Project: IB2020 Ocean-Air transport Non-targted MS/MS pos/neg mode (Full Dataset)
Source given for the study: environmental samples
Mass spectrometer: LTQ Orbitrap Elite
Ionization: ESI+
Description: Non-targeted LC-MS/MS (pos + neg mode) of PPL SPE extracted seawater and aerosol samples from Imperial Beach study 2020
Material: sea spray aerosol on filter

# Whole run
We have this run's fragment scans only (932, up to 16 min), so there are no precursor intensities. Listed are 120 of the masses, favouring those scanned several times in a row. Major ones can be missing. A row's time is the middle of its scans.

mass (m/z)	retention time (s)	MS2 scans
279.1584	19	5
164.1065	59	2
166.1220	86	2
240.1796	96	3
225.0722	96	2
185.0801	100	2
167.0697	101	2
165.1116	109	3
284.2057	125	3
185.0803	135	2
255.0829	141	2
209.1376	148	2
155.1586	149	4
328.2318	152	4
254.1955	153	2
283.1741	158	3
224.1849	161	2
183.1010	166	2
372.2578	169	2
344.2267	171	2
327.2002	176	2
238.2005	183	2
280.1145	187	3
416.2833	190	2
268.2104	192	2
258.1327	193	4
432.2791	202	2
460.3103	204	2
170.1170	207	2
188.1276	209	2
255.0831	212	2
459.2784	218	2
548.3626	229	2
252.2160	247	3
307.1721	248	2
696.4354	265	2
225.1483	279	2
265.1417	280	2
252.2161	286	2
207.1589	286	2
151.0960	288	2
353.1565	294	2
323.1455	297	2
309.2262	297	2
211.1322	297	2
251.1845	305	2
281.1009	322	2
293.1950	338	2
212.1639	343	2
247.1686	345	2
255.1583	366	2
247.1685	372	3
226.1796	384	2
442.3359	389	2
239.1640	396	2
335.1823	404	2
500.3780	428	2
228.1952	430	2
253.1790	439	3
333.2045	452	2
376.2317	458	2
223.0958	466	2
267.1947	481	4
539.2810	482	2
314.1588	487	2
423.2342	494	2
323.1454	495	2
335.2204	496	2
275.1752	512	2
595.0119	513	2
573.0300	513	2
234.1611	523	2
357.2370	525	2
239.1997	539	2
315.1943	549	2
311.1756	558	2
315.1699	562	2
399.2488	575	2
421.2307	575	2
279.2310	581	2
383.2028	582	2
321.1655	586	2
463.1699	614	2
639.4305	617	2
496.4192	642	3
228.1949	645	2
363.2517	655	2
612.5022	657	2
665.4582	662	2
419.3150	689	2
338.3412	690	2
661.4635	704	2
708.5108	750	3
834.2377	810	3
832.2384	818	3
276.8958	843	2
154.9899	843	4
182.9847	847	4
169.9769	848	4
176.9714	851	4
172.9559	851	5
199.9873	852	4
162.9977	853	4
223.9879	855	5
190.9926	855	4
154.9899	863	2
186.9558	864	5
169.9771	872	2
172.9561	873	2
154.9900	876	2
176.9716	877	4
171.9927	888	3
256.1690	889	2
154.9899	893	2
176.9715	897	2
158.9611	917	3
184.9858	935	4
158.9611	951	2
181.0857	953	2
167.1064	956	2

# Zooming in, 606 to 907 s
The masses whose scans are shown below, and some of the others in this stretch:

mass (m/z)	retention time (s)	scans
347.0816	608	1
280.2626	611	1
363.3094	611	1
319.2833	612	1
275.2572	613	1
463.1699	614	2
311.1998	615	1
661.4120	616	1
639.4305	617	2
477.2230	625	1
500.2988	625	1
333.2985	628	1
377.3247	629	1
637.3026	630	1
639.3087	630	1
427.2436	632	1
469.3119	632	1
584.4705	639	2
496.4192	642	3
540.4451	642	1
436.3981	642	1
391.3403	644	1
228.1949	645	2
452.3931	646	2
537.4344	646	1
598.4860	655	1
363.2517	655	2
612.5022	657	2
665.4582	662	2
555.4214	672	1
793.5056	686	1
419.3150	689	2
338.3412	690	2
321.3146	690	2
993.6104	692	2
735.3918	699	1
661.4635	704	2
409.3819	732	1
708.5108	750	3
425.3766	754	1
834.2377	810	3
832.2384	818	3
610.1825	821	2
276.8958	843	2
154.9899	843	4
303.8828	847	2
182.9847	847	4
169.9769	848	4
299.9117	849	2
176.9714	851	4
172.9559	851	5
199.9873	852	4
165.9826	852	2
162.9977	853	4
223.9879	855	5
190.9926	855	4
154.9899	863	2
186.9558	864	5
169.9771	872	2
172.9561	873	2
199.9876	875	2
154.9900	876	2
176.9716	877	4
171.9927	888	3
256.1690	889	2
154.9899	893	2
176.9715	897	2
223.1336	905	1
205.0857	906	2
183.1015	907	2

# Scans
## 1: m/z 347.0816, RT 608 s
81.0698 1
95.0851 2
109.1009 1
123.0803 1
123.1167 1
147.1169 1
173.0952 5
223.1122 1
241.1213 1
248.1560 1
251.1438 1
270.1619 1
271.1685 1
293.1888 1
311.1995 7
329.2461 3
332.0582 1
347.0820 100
By mass alone: 123.1167 C9H15+, 123.0803 C8H11O+, 109.1009 C8H13+, 95.0851 C7H11+, 81.0698 C6H9+. Formula: undetermined. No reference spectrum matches.

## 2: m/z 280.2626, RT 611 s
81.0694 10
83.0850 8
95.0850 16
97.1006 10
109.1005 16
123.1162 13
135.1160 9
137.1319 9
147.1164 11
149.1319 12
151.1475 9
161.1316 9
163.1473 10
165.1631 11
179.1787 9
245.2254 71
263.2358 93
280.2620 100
Ion formula C18H34NO+; adduct and structure open.
Annotated peaks: m/z 81.0694 C6H9+ | m/z 83.0850 C6H11+ | m/z 95.0850 C7H11+ | m/z 97.1006 C7H13+ | m/z 109.1005 C8H13+ | m/z 123.1162 C9H15+ | m/z 135.1160 C10H15+ | m/z 137.1319 C10H17+ | m/z 147.1164 C11H15+ | m/z 149.1319 C11H17+ | m/z 151.1475 C11H19+ | m/z 163.1473 C12H19+ | m/z 165.1631 C12H21+ | m/z 179.1787 C13H23+ | m/z 245.2254 C18H29+ (loss of H2O + NH3) | m/z 263.2358 C18H31O+ (loss of NH3) | m/z 280.2620 C18H34NO+ precursor

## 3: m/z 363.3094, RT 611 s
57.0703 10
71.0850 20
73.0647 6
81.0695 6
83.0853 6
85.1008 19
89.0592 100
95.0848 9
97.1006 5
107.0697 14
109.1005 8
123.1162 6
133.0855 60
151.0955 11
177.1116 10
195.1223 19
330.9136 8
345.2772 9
[M+H]+ of C20H42O5; a weak lead is 3,6,9,12-Tetraoxatetracosan-1-ol, CCCCCCCCCCCCOCCOCCOCCOCCO or something close to it. Class: Organooxygen compounds.
Annotated peaks: m/z 57.0703 C4H9+ | m/z 71.0850 C5H11+ | m/z 73.0647 C4H9O+ | m/z 81.0695 C6H9+ | m/z 83.0853 C6H11+ | m/z 85.1008 C6H13+ | m/z 95.0848 C7H11+ | m/z 97.1006 C7H13+ | m/z 107.0697 C4H11O3+ | m/z 109.1005 C8H13+ | m/z 123.1162 C9H15+ | m/z 151.0955 C6H15O4+ | m/z 195.1223 C8H19O5+

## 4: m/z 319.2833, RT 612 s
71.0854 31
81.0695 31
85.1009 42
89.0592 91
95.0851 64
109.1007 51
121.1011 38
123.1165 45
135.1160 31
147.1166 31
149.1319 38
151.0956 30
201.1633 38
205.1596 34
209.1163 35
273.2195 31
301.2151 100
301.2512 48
Tentative composition C18H39O4+.
Annotated peaks: m/z 71.0854 C5H11+ | m/z 81.0695 C6H9+ | m/z 85.1009 C6H13+ | m/z 95.0851 C7H11+ | m/z 109.1007 C8H13+ | m/z 121.1011 C9H13+ | m/z 123.1165 C9H15+ | m/z 135.1160 C10H15+ | m/z 147.1166 C11H15+ | m/z 149.1319 C11H17+ | m/z 151.0956 C6H15O4+

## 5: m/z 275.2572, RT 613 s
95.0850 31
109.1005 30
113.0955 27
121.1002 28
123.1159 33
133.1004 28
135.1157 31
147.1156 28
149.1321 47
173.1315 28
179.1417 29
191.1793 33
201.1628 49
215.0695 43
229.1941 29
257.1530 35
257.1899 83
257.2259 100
Ion formula C16H35O3+; adduct and structure open. This scan alone may not settle the call.

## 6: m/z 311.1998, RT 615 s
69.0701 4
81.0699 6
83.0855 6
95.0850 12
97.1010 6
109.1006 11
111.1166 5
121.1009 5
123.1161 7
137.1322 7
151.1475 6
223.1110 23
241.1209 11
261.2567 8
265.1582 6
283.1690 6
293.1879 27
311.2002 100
Ion formula C21H27O2+; adduct and structure open.
Annotated peaks: m/z 69.0701 C5H9+ | m/z 81.0699 C6H9+ | m/z 83.0855 C6H11+ | m/z 95.0850 C7H11+ | m/z 97.1010 C7H13+ | m/z 109.1006 C8H13+ | m/z 111.1166 C8H15+ | m/z 121.1009 C9H13+ | m/z 123.1161 C9H15+ | m/z 137.1322 C10H17+ | m/z 151.1475 C11H19+ | m/z 223.1110 C16H15O+ (loss of C5H12O) | m/z 241.1209 C16H17O2+ (loss of C5H10) | m/z 265.1582 C19H21O+ (loss of C2H6O) | m/z 283.1690 C19H23O2+ (loss of C2H4) | m/z 311.2002 C21H27O2+ precursor

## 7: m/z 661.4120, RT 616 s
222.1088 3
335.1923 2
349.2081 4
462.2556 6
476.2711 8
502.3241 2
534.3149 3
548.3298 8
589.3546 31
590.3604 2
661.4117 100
Likely formula C33H58N4O8 ([M+Na]+, ion C33H58N4NaO8+). Class: Peptidomimetics.
Annotated peaks: m/z 222.1088 C10H17NNaO3+ | m/z 349.2081 C17H30N2NaO4+ | m/z 462.2556 C22H37N3NaO6+ | m/z 476.2711 C23H39N3NaO6+ | m/z 534.3149 C28H44N3O7+ | m/z 589.3546 C29H50N4NaO7+ (loss of C4H8O) | m/z 661.4117 C33H58N4NaO8+ precursor
Candidates for C33H58N4O8 [M+Na]+, with the chance of each: CC(C)CC1NC(=O)C(C(C)C)NC(=O)CC(C)COC(=O)C(CC(C)C)N(C)C(=O)C(C(C)C)NC(=O)C(C(C)C)OC1=O (15%) | Sporidesmolide-I, CC(C)CC1N=C(O)C(C(C)C)N=C(O)C(C(C)C)OC(=O)C(CC(C)C)N(C)C(=O)C(C(C)C)N=C(O)C(C(C)C)OC1=O (5%) | none of these (80%)

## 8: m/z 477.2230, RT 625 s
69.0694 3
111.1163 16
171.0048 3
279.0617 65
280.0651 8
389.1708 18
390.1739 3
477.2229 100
[M+Na]+ of C27H34O6; a weak lead is CC(C)C(=O)OCC(C)(C)C(OC(=O)c1ccccc1C(=O)OCc1ccccc1)C(C)C or something close to it.
Annotated peaks: m/z 69.0694 C5H9+ | m/z 111.1163 C8H15+ | m/z 279.0617 C15H12NaO4+ | m/z 389.1708 C23H26NaO4+ (loss of C4H8O2) | m/z 477.2229 C27H34NaO6+ precursor

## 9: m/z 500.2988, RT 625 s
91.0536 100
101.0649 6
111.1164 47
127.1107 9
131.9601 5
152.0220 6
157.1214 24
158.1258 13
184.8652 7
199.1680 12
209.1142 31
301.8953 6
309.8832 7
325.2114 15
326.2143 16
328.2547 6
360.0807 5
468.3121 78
Likely formula C29H38O6 ([M+NH4]+, ion C29H42NO6+). Class: Benzene and substituted derivatives. This scan alone may not settle the call.
Annotated peaks: m/z 91.0536 C7H7+ | m/z 111.1164 C8H15+ | m/z 127.1107 C8H15O+ | m/z 157.1214 C9H17O2+ | m/z 199.1680 C12H23O2+

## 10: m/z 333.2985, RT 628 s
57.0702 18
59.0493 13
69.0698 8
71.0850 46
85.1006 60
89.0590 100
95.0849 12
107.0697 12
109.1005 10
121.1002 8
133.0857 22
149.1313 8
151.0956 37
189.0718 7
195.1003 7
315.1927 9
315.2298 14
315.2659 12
[M+H]+ of C19H40O4; a weak lead is 2-[2-(2-tridecoxyethoxy)ethoxy]ethanol, CCCCCCCCCCCCCOCCOCCOCCO or something close to it. Class: Organooxygen compounds.
Annotated peaks: m/z 57.0702 C4H9+ | m/z 59.0493 C3H7O+ | m/z 69.0698 C5H9+ | m/z 71.0850 C5H11+ | m/z 85.1006 C6H13+ | m/z 95.0849 C7H11+ | m/z 107.0697 C4H11O3+ | m/z 109.1005 C8H13+ | m/z 121.1002 C9H13+ | m/z 149.1313 C11H17+ | m/z 151.0956 C6H15O4+

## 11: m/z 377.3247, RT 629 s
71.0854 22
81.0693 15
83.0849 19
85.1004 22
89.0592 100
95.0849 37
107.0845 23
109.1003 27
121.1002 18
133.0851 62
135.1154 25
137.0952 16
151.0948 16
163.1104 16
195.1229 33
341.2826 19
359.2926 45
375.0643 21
Likely formula C21H44O5 ([M+H]+, ion C21H45O5+). Class: Organooxygen compounds.
Annotated peaks: m/z 71.0854 C5H11+ | m/z 81.0693 C6H9+ | m/z 83.0849 C6H11+ | m/z 85.1004 C6H13+ | m/z 95.0849 C7H11+ | m/z 107.0845 C8H11+ | m/z 109.1003 C8H13+ | m/z 121.1002 C9H13+ | m/z 135.1154 C10H15+ | m/z 137.0952 C9H13O+ | m/z 163.1104 C11H15O+ | m/z 195.1229 C8H19O5+
Candidates for C21H44O5 [M+H]+, with the chance of each: 2-[2-[2-(2-tridecoxyethoxy)ethoxy]ethoxy]ethanol, CCCCCCCCCCCCCOCCOCCOCCOCCO (10%) | none of these (90%)

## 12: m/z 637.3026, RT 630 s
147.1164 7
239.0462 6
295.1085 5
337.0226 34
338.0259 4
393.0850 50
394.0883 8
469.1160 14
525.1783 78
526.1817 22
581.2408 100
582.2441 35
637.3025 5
Tentative composition C33H51O8P2+.
Annotated peaks: m/z 147.1164 C11H15+ | m/z 239.0462 C11H12O4P+ | m/z 295.1085 C15H20O4P+ | m/z 337.0226 C11H15O8P2+ | m/z 393.0850 C15H23O8P2+ | m/z 469.1160 C21H27O8P2+ | m/z 525.1783 C25H35O8P2+ | m/z 581.2408 C29H43O8P2+ (loss of C4H8) | m/z 637.3025 C33H51O8P2+ precursor
Candidates for C33H50O8P2 [M+H]+, with the chance of each: CC(C)(C)c1ccc(OP2(=O)OCC3(CO2)COP(=O)(Oc2ccc(C(C)(C)C)cc2C(C)(C)C)OC3)c(C(C)(C)C)c1 (47%) | none of these (53%)

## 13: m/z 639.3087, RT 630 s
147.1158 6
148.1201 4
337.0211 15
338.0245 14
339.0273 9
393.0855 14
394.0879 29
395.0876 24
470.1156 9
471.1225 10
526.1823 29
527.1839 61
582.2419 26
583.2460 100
Tentative composition C33H51O8P2+. The selected precursor is its M+2 isotope peak.

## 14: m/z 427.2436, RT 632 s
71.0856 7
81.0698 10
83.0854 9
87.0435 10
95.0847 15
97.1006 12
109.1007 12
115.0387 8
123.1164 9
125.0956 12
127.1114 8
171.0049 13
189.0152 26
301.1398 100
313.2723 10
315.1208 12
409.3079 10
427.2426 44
Likely formula C24H36O5 ([M+Na]+, ion C24H36NaO5+).
Annotated peaks: m/z 71.0856 C5H11+ | m/z 81.0698 C6H9+ | m/z 83.0854 C6H11+ | m/z 87.0435 C4H7O2+ | m/z 95.0847 C7H11+ | m/z 97.1006 C7H13+ | m/z 109.1007 C8H13+ | m/z 115.0387 C5H7O3+ | m/z 123.1164 C9H15+ | m/z 125.0956 C8H13O+ | m/z 127.1114 C8H15O+ | m/z 189.0152 C8H6NaO4+ | m/z 301.1398 C16H22NaO4+ | m/z 427.2426 C24H36NaO5+ precursor
Candidates for C24H36O5 [M+Na]+, with the chance of each: 2-O-octanoyl 1-O-octyl benzene-1,2-dicarboxylate, CCCCCCCCOC(=O)c1ccccc1C(=O)OC(=O)CCCCCCC (38%) | none of these (62%)

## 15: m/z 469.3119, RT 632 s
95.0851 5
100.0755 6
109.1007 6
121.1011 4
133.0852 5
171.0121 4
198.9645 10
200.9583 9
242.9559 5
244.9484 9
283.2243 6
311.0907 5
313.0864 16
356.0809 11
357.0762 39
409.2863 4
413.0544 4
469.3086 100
By mass alone: 133.0852 C6H13O3+, 121.1011 C9H13+, 109.1007 C8H13+, 100.0755 C5H10NO+, 95.0851 C7H11+. Formula: undetermined. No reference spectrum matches.

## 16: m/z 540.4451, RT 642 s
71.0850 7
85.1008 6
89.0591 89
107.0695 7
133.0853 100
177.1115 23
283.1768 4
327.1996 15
[M+NH4]+ of C28H58O8; a weak lead is CCCCCCCCCCCCCCOCCOCCOCCOCCOCCOCCOCCO or something close to it. Class: Organooxygen compounds.
Annotated peaks: m/z 71.0850 C5H11+ | m/z 85.1008 C6H13+ | m/z 107.0695 C4H11O3+ | m/z 327.1996 C14H31O8+

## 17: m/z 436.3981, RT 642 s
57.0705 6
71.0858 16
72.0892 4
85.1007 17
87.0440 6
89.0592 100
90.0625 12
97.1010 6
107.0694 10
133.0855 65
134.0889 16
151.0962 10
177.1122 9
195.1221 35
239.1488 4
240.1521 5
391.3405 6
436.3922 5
[M+NH4]+ of C24H50O5; a weak lead is 2-[2-[2-(2-hexadecoxyethoxy)ethoxy]ethoxy]ethanol, CCCCCCCCCCCCCCCCOCCOCCOCCOCCO or something close to it. Class: Organooxygen compounds.
Annotated peaks: m/z 57.0705 C4H9+ | m/z 71.0858 C5H11+ | m/z 85.1007 C6H13+ | m/z 87.0440 C4H7O2+ | m/z 97.1010 C7H13+ | m/z 107.0694 C4H11O3+ | m/z 151.0962 C6H15O4+ | m/z 195.1221 C8H19O5+ | m/z 391.3405 C22H47O5+ (loss of C2H7N)
Candidates for C24H50O5 [M+NH4]+, with the chance of each: 2-[2-[2-(2-hexadecoxyethoxy)ethoxy]ethoxy]ethanol, CCCCCCCCCCCCCCCCOCCOCCOCCOCCO (39%) | none of these (61%)

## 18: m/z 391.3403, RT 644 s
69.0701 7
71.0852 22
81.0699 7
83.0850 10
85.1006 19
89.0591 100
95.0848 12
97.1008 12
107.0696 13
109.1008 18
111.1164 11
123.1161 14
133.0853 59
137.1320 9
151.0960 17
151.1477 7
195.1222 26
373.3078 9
[M+H]+ of C22H46O5; a weak lead is 2-[2-[2-(2-tetradecoxyethoxy)ethoxy]ethoxy]ethanol, CCCCCCCCCCCCCCOCCOCCOCCOCCO or something close to it. Class: Organooxygen compounds.
Annotated peaks: m/z 69.0701 C5H9+ | m/z 71.0852 C5H11+ | m/z 81.0699 C6H9+ | m/z 83.0850 C6H11+ | m/z 85.1006 C6H13+ | m/z 95.0848 C7H11+ | m/z 97.1008 C7H13+ | m/z 107.0696 C4H11O3+ | m/z 109.1008 C8H13+ | m/z 111.1164 C8H15+ | m/z 123.1161 C9H15+ | m/z 137.1320 C10H17+ | m/z 151.0960 C6H15O4+ | m/z 151.1477 C11H19+ | m/z 195.1222 C8H19O5+

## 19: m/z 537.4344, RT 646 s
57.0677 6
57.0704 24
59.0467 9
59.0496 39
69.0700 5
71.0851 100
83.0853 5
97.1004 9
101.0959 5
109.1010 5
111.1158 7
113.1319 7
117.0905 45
Tentative composition C29H61O8+. Class: Organooxygen compounds.
Annotated peaks: m/z 57.0704 C4H9+ | m/z 59.0496 C3H7O+ | m/z 69.0700 C5H9+ | m/z 71.0851 C5H11+ | m/z 83.0853 C6H11+ | m/z 97.1004 C7H13+ | m/z 101.0959 C6H13O+ | m/z 109.1010 C8H13+ | m/z 111.1158 C8H15+ | m/z 113.1319 C8H17+ | m/z 117.0905 C6H13O2+

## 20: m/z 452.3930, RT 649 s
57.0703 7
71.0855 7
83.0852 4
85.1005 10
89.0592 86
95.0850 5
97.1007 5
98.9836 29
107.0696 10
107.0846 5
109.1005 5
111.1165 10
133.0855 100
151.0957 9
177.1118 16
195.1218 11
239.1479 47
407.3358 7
Likely CCCCCCCCCCCCCCOCCOCCOCCOCCOCCO or a close isomer (C24H50O6, [M+NH4]+). Class: Organooxygen compounds.
Annotated peaks: m/z 57.0703 C4H9+ | m/z 71.0855 C5H11+ | m/z 83.0852 C6H11+ | m/z 85.1005 C6H13+ | m/z 95.0850 C7H11+ | m/z 97.1007 C7H13+ | m/z 107.0696 C4H11O3+ | m/z 107.0846 C8H11+ | m/z 109.1005 C8H13+ | m/z 111.1165 C8H15+ | m/z 151.0957 C6H15O4+ | m/z 195.1218 C8H19O5+ | m/z 239.1479 C10H23O6+ | m/z 407.3358 C22H47O6+ (loss of C2H7N)

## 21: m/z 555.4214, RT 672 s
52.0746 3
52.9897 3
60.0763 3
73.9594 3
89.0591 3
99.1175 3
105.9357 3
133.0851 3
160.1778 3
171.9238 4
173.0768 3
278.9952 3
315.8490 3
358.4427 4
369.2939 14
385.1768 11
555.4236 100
Ion formula C30H60NaO7+; adduct and structure open. Another ion of the same compound would help confirm this.

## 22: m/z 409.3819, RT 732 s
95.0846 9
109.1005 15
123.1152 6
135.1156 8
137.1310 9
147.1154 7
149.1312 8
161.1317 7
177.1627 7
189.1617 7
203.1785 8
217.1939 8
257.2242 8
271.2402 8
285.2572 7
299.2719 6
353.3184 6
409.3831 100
Ion formula C30H49+; adduct and structure open.
Annotated peaks: m/z 95.0846 C7H11+ | m/z 109.1005 C8H13+ | m/z 135.1156 C10H15+ | m/z 137.1310 C10H17+ | m/z 147.1154 C11H15+ | m/z 149.1312 C11H17+ | m/z 161.1317 C12H17+ | m/z 177.1627 C13H21+ | m/z 203.1785 C15H23+ | m/z 217.1939 C16H25+ | m/z 271.2402 C20H31+ | m/z 285.2572 C21H33+ | m/z 299.2719 C22H35+ | m/z 353.3184 C26H41+ (loss of C4H8) | m/z 409.3831 C30H49+ precursor
Candidates for C30H50O [M+H-H2O]+, with the chance of each: C=CC(C)(C=CC(C)(O)CCC=C(C)CCC=C(C)C)CCC=C(C)CCC=C(C)C (5%) | 2,3-Oxidosqualene, CC(C)=CCCC(C)=CCCC(C)=CCCC=C(C)CCC=C(C)CCC1OC1(C)C (5%) | none of these (90%)

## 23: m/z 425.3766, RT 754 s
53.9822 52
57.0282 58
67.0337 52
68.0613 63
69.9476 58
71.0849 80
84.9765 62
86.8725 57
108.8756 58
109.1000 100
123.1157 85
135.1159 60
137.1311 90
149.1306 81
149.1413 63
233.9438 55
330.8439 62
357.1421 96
Likely formula C30H48O ([M+H]+, ion C30H49O+).

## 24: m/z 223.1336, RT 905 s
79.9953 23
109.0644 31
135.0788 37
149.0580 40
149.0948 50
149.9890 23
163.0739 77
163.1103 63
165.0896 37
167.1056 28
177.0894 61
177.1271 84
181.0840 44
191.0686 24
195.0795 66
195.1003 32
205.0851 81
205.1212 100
Mass differences fit CH2O2 to 177.1271. By mass alone: 109.0644 C7H9O+. Formula: undetermined. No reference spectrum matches.

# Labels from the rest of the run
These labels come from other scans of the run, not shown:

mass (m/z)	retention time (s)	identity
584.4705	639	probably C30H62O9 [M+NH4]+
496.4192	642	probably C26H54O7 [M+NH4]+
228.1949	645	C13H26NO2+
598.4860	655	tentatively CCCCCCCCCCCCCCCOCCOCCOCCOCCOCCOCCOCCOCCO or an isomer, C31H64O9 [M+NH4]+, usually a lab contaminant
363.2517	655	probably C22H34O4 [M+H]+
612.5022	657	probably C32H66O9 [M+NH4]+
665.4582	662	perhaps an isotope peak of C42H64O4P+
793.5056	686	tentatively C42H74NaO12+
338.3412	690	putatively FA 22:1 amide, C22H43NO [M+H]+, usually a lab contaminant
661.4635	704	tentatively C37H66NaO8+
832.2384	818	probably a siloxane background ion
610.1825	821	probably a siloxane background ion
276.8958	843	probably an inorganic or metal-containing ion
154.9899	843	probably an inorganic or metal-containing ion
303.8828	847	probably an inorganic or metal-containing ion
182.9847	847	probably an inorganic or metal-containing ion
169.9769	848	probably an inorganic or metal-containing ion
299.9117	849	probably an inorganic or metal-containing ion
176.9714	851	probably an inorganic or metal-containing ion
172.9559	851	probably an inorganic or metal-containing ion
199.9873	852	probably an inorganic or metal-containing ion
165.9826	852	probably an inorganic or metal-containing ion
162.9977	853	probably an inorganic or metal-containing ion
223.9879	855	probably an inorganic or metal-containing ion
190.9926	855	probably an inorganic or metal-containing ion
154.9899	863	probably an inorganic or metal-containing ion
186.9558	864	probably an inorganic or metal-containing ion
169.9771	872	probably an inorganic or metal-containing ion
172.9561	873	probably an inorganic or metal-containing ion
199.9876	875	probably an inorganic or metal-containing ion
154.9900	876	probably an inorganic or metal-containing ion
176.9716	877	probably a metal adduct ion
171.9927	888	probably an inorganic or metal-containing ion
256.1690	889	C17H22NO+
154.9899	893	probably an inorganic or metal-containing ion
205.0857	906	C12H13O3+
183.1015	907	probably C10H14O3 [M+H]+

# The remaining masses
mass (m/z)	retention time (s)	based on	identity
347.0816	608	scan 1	not assigned
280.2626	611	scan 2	C18H34NO+
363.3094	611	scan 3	tentatively 3,6,9,12-Tetraoxatetracosan-1-ol or an isomer, C20H42O5 [M+H]+, usually a lab contaminant
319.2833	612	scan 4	tentatively C18H39O4+
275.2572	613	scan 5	probably C16H35O3+
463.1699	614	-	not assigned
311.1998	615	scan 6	C21H27O2+
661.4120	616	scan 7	probably C33H58N4O8 [M+Na]+
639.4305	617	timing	probably [M+H]+ of the molecule that gives 661.4120 (C33H58N4O8)
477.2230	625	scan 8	tentatively CC(C)C(=O)OCC(C)(C)C(OC(=O)c1ccccc1C(=O)OCc1ccccc1)C(C)C or an isomer, C27H34O6 [M+Na]+, usually a lab contaminant
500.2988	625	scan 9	probably C29H38O6 [M+NH4]+
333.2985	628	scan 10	tentatively 2-[2-(2-tridecoxyethoxy)ethoxy]ethanol or an isomer, C19H40O4 [M+H]+, usually a lab contaminant
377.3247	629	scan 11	probably C21H44O5 [M+H]+
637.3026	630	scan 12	tentatively C33H51O8P2+
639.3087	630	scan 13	perhaps an isotope peak of C33H51O8P2+
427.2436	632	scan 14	probably C24H36O5 [M+Na]+
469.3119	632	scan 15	not assigned
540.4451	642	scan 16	tentatively CCCCCCCCCCCCCCOCCOCCOCCOCCOCCOCCOCCO or an isomer, C28H58O8 [M+NH4]+, usually a lab contaminant
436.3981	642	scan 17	tentatively 2-[2-[2-(2-hexadecoxyethoxy)ethoxy]ethoxy]ethanol or an isomer, C24H50O5 [M+NH4]+, usually a lab contaminant
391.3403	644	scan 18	tentatively 2-[2-[2-(2-tetradecoxyethoxy)ethoxy]ethoxy]ethanol or an isomer, C22H46O5 [M+H]+, usually a lab contaminant
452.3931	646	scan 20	likely CCCCCCCCCCCCCCOCCOCCOCCOCCOCCO or an isomer, C24H50O6 [M+NH4]+, usually a lab contaminant
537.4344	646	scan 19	tentatively C29H61O8+
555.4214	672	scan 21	probably C30H60NaO7+
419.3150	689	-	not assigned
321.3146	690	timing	probably [M+H-NH3]+ of the molecule that gives 338.3412 (putatively FA 22:1 amide), usually a lab contaminant
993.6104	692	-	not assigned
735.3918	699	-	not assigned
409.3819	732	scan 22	C30H49+
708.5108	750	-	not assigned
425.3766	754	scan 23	probably C30H48O [M+H]+
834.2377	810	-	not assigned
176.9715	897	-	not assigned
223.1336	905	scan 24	not assigned

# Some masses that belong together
- At 616 s, 2 masses probably come from one molecule, C33H58N4O8: 661.4120 [M+Na]+ and 639.4305 [M+H]+.
- At 690 s, 2 masses probably come from one molecule, putatively FA 22:1 amide (C22H43NO), usually a lab contaminant: 338.3412 [M+H]+ and 321.3146 [M+H-NH3]+.